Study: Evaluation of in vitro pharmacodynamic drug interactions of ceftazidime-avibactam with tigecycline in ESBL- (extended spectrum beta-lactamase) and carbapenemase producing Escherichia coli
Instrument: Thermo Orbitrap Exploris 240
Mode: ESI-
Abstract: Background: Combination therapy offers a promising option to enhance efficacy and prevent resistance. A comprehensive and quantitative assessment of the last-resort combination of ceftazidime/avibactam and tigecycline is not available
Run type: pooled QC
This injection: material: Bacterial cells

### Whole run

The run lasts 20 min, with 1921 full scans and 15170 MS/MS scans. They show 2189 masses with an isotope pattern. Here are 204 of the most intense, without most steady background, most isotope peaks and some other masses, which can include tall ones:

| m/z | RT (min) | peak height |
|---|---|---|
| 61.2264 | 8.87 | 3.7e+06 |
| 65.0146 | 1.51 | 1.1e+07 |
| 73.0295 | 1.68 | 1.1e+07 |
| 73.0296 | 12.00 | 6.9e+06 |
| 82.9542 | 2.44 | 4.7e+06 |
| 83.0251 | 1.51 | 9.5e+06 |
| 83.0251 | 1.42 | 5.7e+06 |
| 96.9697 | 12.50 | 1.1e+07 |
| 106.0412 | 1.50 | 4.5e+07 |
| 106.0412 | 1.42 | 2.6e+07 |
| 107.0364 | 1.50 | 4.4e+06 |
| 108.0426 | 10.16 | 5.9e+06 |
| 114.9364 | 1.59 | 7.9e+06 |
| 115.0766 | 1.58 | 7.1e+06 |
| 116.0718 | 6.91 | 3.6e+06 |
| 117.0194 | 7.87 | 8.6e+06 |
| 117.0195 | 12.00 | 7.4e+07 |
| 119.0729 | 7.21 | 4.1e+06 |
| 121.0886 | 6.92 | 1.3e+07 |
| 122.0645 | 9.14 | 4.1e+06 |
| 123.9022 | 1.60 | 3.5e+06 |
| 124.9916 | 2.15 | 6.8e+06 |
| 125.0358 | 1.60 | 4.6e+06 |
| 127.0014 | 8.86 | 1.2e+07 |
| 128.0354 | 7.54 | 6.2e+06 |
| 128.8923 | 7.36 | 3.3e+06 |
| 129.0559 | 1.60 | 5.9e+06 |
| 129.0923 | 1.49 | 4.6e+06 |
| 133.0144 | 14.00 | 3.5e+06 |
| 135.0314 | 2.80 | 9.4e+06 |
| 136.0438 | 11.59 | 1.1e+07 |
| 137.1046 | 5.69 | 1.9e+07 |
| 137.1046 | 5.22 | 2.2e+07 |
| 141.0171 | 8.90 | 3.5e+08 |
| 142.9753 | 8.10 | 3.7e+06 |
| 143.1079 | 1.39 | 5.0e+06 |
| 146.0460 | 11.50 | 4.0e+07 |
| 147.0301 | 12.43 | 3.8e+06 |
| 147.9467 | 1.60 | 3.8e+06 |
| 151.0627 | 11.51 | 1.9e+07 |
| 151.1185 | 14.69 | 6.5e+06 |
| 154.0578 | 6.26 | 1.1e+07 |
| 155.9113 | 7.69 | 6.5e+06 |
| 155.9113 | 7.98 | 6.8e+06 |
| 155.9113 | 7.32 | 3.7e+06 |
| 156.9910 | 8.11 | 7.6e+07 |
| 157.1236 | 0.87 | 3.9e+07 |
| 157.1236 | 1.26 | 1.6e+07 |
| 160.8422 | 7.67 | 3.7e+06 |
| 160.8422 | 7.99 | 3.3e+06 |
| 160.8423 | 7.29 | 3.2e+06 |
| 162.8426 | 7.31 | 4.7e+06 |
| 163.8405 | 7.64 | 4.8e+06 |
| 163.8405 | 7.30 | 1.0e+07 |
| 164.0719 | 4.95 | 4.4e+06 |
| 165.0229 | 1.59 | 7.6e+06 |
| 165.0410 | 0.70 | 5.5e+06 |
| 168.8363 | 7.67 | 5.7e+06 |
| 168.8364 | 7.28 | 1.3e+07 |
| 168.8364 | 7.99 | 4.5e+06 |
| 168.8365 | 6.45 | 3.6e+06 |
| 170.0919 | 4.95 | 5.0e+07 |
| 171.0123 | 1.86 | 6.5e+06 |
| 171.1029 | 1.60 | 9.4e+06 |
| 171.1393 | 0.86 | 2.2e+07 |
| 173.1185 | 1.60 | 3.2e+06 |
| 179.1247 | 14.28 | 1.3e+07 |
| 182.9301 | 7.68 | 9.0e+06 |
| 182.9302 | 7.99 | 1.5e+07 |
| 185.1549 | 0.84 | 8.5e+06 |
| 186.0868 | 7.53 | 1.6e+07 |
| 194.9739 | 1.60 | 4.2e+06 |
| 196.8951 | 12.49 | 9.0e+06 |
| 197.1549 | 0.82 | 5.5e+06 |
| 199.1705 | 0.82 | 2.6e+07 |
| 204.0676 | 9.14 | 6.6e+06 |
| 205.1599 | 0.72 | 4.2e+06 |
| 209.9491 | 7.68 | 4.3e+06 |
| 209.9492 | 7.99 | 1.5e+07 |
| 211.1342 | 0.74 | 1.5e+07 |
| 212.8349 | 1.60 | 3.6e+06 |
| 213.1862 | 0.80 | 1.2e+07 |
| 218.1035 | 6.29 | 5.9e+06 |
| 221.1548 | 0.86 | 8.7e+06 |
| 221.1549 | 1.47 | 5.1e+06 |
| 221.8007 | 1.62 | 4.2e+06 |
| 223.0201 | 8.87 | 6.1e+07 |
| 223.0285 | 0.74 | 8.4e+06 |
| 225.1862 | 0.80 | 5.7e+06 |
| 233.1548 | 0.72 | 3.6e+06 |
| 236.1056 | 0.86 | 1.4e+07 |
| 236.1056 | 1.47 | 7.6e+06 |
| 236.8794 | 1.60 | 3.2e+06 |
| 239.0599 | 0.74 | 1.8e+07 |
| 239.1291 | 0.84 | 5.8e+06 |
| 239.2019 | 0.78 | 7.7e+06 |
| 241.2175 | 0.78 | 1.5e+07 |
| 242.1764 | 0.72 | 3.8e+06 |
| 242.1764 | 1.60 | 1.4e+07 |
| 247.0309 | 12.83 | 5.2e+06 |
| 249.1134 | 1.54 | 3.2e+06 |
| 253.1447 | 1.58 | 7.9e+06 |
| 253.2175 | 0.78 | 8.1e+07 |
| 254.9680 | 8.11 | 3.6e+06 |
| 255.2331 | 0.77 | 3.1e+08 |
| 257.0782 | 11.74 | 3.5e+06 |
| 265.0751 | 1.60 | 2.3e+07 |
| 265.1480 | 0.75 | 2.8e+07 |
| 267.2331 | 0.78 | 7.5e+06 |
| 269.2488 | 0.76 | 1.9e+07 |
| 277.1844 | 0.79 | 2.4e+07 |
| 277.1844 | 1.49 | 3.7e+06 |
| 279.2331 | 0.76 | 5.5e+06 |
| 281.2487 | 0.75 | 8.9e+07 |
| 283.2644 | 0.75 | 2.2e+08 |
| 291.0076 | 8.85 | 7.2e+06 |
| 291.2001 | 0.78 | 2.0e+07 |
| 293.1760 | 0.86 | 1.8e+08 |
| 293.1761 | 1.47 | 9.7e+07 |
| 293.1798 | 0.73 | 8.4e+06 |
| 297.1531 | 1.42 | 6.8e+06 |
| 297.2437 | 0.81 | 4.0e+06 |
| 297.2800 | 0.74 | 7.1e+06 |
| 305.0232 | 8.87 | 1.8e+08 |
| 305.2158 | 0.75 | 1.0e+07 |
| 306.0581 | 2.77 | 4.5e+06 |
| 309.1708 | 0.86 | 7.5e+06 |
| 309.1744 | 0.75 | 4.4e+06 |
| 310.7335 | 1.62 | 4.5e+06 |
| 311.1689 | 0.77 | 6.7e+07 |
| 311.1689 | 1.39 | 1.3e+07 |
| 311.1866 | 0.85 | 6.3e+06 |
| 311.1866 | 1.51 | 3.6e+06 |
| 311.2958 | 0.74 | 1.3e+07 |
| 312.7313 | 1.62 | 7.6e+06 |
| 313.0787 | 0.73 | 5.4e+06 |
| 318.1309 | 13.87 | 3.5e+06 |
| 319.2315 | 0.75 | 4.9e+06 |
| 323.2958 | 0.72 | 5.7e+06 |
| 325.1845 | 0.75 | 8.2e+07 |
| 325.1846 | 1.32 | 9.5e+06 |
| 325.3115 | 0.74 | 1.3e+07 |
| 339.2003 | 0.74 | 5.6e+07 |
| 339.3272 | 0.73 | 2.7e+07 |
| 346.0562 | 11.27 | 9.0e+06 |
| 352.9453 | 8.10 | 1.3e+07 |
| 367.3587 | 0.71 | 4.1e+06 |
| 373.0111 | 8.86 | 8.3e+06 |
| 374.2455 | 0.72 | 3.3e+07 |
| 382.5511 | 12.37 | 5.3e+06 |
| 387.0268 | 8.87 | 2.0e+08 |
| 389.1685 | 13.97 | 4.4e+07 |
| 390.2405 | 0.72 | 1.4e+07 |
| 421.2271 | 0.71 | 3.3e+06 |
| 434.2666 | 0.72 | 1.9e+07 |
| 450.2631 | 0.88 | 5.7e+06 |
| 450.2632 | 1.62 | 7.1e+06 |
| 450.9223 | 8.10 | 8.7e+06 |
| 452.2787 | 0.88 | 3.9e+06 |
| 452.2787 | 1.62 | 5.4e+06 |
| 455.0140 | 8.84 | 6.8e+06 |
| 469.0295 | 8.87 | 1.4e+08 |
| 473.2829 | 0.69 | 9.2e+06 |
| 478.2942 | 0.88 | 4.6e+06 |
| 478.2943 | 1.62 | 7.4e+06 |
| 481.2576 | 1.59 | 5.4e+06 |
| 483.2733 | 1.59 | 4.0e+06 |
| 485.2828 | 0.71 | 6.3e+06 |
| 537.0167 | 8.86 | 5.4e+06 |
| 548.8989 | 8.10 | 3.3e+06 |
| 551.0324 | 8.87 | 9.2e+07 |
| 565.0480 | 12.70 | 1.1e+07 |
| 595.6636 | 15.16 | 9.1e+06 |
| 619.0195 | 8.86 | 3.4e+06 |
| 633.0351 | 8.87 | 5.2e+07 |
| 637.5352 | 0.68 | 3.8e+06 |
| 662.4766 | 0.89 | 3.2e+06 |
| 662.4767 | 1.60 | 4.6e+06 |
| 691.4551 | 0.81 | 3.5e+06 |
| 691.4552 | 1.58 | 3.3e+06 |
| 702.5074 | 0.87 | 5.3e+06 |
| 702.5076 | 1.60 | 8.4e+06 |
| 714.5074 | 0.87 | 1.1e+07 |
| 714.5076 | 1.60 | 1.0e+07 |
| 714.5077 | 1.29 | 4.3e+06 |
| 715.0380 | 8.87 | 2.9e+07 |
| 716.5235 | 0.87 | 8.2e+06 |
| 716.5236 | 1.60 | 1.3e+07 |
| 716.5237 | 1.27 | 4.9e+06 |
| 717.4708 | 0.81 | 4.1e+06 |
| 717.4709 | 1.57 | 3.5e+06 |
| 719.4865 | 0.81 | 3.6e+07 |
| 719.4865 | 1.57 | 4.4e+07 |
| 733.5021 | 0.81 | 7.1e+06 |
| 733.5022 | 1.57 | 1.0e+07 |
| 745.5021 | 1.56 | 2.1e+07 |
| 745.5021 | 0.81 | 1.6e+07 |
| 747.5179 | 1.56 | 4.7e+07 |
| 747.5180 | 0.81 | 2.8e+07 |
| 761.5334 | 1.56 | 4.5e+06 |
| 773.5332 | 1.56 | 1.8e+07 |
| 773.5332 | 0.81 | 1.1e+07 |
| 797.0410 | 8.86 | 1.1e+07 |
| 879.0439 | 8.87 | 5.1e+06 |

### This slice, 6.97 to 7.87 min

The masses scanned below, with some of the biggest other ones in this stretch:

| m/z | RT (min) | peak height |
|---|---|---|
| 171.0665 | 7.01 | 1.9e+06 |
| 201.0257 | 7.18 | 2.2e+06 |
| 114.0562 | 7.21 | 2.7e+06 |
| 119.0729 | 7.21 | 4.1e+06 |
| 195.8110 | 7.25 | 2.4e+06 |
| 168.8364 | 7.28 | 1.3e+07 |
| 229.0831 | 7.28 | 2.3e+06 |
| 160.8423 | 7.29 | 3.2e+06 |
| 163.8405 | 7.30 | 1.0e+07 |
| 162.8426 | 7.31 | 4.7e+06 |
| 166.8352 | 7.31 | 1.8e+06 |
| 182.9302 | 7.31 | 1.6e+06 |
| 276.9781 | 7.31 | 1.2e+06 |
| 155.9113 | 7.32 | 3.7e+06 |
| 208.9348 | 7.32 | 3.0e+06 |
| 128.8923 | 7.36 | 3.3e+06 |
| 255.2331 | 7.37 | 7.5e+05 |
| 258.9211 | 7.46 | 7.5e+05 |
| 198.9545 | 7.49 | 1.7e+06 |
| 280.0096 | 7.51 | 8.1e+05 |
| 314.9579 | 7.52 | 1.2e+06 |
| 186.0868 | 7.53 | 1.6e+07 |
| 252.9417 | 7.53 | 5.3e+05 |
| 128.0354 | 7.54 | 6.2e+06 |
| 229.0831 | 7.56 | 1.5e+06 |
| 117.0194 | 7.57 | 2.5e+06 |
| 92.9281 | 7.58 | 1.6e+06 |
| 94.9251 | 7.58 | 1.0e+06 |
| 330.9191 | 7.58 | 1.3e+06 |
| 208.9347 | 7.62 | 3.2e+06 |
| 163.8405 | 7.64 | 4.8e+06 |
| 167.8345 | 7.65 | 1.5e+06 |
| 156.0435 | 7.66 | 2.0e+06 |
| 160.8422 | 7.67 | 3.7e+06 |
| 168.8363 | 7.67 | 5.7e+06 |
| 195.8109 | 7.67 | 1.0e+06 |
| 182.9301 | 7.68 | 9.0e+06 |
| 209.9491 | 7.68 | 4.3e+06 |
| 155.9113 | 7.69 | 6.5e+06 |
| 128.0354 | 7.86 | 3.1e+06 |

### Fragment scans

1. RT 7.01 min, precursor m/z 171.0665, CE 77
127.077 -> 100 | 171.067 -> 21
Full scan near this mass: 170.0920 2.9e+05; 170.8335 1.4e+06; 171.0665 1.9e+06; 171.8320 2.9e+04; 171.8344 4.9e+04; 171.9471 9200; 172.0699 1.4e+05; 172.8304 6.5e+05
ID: Likely formula C8H12O4 ([M-H]-, ion C8H11O4-). Estimated probability 0.87.
Fragment ions: 127.077 C7H11O2- loss of CO2 | 171.067 C8H11O4- precursor
Possible structures for C8H12O4 [M-H]- (probability): 1,4-Cyclohexanedicarboxylic acid, O=C(O)C1CCC(C(=O)O)CC1, p=0.34 | not listed, p=0.66

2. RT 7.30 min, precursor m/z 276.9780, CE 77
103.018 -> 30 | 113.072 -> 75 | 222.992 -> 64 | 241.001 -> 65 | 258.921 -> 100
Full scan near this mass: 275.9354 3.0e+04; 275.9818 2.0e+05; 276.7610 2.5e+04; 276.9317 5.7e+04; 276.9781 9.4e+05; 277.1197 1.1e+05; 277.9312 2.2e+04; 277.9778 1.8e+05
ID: Reads as inorganic or metal-containing ion. A better scan would help confirm this. Estimated probability 0.78.

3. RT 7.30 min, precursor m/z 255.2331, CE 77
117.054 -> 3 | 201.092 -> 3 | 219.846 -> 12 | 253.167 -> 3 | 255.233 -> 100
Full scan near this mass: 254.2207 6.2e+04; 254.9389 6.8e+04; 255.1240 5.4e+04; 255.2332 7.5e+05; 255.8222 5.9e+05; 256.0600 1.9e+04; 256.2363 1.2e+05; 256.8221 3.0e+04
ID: Composition C16H31O2-; not identified further.

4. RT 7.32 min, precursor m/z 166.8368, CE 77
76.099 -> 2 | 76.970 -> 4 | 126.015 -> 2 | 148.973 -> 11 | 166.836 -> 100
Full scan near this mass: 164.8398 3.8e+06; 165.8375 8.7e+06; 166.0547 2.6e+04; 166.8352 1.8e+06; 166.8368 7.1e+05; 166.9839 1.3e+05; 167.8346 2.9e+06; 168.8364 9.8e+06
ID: Reads as inorganic or metal-containing ion. Estimated probability 0.65.

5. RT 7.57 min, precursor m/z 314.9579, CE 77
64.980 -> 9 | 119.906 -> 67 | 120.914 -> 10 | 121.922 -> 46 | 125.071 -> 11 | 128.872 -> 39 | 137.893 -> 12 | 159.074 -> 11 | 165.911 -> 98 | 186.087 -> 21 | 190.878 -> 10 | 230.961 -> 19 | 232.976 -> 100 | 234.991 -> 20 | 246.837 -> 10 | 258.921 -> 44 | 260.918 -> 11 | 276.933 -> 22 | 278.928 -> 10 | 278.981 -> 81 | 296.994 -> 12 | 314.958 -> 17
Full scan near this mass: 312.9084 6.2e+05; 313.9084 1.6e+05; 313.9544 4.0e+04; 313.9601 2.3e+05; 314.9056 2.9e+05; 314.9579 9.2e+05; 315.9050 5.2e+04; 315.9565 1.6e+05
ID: Reads as inorganic or metal-containing ion. Estimated probability 0.80.

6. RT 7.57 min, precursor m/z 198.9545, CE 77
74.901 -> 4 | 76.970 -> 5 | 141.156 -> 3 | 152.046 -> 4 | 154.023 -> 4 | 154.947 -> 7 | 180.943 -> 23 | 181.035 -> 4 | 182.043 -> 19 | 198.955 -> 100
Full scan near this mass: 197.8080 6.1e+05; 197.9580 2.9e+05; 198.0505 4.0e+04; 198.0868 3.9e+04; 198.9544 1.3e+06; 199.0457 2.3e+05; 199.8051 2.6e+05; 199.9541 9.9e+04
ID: Reads as inorganic or metal-containing ion. Estimated probability 0.80.

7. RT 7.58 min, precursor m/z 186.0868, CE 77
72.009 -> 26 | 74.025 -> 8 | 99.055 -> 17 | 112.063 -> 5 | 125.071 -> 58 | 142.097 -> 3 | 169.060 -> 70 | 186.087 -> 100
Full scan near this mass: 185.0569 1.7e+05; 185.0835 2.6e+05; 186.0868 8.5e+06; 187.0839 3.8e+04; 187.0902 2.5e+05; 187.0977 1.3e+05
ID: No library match. No formula scored well. Precursor loses NH3 to 169.060.

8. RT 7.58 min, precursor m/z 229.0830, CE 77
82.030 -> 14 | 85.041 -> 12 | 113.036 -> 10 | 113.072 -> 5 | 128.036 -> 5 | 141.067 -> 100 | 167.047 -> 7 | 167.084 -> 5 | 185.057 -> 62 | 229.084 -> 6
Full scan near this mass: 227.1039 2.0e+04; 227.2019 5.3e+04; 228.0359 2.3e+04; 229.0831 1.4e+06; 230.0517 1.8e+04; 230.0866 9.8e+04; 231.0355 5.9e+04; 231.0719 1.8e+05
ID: [M-H]- of C9H14N2O5; probably CC(O)C(NC(=O)C1CCC(=O)N1)C(=O)O or a near isomer. Estimated probability 0.73. Class: Carboxylic acids and derivatives.
Fragment ions: 82.030 C4H4NO- | 85.041 C3H5N2O- | 113.036 C4H5N2O2- | 113.072 C5H9N2O- | 128.036 C5H6NO3- | 141.067 C6H9N2O2- loss of C3H4O3 | 167.047 C7H7N2O3- loss of C2H6O2 | 167.084 C8H11N2O2- loss of CH2O3 | 185.057 C7H9N2O4- loss of C2H4O | 229.084 C9H13N2O5- precursor

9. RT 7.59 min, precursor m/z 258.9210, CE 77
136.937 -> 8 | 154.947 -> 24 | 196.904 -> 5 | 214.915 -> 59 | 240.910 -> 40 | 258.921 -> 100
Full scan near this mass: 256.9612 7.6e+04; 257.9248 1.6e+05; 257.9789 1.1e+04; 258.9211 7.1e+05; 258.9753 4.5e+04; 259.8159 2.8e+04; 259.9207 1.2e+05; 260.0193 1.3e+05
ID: Reads as inorganic or metal-containing ion. Estimated probability 0.80.

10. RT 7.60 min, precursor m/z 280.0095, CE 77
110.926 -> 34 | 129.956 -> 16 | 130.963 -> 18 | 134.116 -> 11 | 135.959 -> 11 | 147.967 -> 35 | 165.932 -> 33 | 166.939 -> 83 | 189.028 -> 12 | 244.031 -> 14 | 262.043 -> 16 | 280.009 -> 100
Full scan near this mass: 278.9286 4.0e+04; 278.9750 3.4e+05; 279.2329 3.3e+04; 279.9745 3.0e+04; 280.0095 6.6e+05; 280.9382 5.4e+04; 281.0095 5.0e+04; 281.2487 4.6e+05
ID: Reads as inorganic or metal-containing ion. Estimated probability 0.80.

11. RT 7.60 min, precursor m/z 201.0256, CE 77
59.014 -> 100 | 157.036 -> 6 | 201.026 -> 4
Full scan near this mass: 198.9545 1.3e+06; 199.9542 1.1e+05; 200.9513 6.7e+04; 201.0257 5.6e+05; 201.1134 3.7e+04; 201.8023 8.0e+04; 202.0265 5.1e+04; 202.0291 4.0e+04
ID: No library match. Formula candidates: C5H13O4S2- 0.08.

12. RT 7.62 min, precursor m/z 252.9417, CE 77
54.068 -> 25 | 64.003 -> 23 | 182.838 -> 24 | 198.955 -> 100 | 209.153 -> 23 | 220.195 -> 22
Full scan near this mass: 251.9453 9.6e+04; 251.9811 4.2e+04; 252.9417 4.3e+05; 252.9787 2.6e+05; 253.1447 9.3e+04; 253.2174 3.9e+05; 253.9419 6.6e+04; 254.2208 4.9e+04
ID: Reads as inorganic or metal-containing ion. A better scan would help confirm this. Estimated probability 0.78. The spectrum may be mixed.

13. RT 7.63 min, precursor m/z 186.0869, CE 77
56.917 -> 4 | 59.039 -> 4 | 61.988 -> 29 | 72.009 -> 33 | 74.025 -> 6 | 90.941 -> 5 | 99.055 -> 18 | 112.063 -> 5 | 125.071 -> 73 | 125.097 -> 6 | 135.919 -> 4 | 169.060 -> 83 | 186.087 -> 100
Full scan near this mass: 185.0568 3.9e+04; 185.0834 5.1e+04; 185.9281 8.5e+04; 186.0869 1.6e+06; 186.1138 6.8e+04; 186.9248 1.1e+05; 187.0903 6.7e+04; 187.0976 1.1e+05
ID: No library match. No formula scored well. Precursor loses NH3 to 169.060.

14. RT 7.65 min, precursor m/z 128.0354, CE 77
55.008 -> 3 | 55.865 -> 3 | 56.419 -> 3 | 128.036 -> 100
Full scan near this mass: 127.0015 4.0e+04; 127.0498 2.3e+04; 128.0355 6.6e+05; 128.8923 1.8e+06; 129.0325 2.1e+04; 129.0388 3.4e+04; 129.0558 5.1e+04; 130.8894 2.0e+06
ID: Composition C5H6NO3-; not identified further. A better scan would help confirm this.

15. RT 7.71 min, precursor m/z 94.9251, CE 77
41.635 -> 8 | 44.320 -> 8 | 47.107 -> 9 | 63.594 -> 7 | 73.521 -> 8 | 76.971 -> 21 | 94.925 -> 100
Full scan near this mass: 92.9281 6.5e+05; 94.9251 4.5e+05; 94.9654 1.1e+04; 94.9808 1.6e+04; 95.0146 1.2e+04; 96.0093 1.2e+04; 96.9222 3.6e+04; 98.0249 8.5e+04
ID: Reads as inorganic or metal-containing ion. A better scan would help confirm this. Estimated probability 0.78.

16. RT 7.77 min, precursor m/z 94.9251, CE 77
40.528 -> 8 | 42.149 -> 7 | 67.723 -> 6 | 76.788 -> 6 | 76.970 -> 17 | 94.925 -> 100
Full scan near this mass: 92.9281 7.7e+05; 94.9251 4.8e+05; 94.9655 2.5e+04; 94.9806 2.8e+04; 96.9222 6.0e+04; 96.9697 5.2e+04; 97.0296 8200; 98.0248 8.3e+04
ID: Reads as inorganic or metal-containing ion. A better scan would help confirm this. Estimated probability 0.78.

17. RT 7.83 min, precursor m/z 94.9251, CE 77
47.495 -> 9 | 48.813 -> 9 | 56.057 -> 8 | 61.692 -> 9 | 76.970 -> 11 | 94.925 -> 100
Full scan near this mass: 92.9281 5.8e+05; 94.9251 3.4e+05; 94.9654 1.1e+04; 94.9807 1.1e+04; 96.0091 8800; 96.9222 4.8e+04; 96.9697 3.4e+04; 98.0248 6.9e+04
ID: Reads as inorganic or metal-containing ion. A better scan would help confirm this. Estimated probability 0.78.

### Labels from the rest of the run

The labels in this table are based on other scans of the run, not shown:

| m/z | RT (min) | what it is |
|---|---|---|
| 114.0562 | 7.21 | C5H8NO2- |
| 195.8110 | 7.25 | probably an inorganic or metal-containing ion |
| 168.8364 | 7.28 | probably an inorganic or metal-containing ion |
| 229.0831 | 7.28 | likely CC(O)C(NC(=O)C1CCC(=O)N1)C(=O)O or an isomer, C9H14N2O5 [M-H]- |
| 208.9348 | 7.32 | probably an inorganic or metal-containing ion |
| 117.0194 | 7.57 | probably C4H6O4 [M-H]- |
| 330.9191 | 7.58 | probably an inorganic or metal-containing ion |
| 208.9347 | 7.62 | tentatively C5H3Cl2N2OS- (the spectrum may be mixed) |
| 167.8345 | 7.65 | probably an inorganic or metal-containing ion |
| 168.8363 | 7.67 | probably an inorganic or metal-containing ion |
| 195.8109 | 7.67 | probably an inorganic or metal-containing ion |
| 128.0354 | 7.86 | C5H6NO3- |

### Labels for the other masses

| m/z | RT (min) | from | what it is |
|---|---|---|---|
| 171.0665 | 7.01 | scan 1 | probably C8H12O4 [M-H]- |
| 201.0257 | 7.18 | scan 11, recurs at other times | unassigned (perhaps background, or a peak's tail) |
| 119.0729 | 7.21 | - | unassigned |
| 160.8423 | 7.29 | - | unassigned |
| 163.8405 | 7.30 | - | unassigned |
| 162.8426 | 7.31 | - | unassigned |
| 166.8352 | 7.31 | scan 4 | probably an inorganic or metal-containing ion |
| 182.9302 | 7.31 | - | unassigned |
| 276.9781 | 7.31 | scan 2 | probably an inorganic or metal-containing ion |
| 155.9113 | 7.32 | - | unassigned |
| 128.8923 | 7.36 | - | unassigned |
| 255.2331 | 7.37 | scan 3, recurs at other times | probably C16H31O2- (perhaps background, or a peak's tail) |
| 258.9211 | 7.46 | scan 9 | probably an inorganic or metal-containing ion |
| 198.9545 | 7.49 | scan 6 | probably an inorganic or metal-containing ion |
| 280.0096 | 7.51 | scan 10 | probably an inorganic or metal-containing ion |
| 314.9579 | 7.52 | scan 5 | probably an inorganic or metal-containing ion |
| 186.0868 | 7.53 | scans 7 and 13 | unassigned |
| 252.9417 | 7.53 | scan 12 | probably an inorganic or metal-containing ion |
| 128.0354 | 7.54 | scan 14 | probably C5H6NO3- |
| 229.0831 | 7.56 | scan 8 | likely CC(O)C(NC(=O)C1CCC(=O)N1)C(=O)O or an isomer, C9H14N2O5 [M-H]- |
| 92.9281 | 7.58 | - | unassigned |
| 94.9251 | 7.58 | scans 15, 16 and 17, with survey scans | probably an isotope peak of 92.9281 |
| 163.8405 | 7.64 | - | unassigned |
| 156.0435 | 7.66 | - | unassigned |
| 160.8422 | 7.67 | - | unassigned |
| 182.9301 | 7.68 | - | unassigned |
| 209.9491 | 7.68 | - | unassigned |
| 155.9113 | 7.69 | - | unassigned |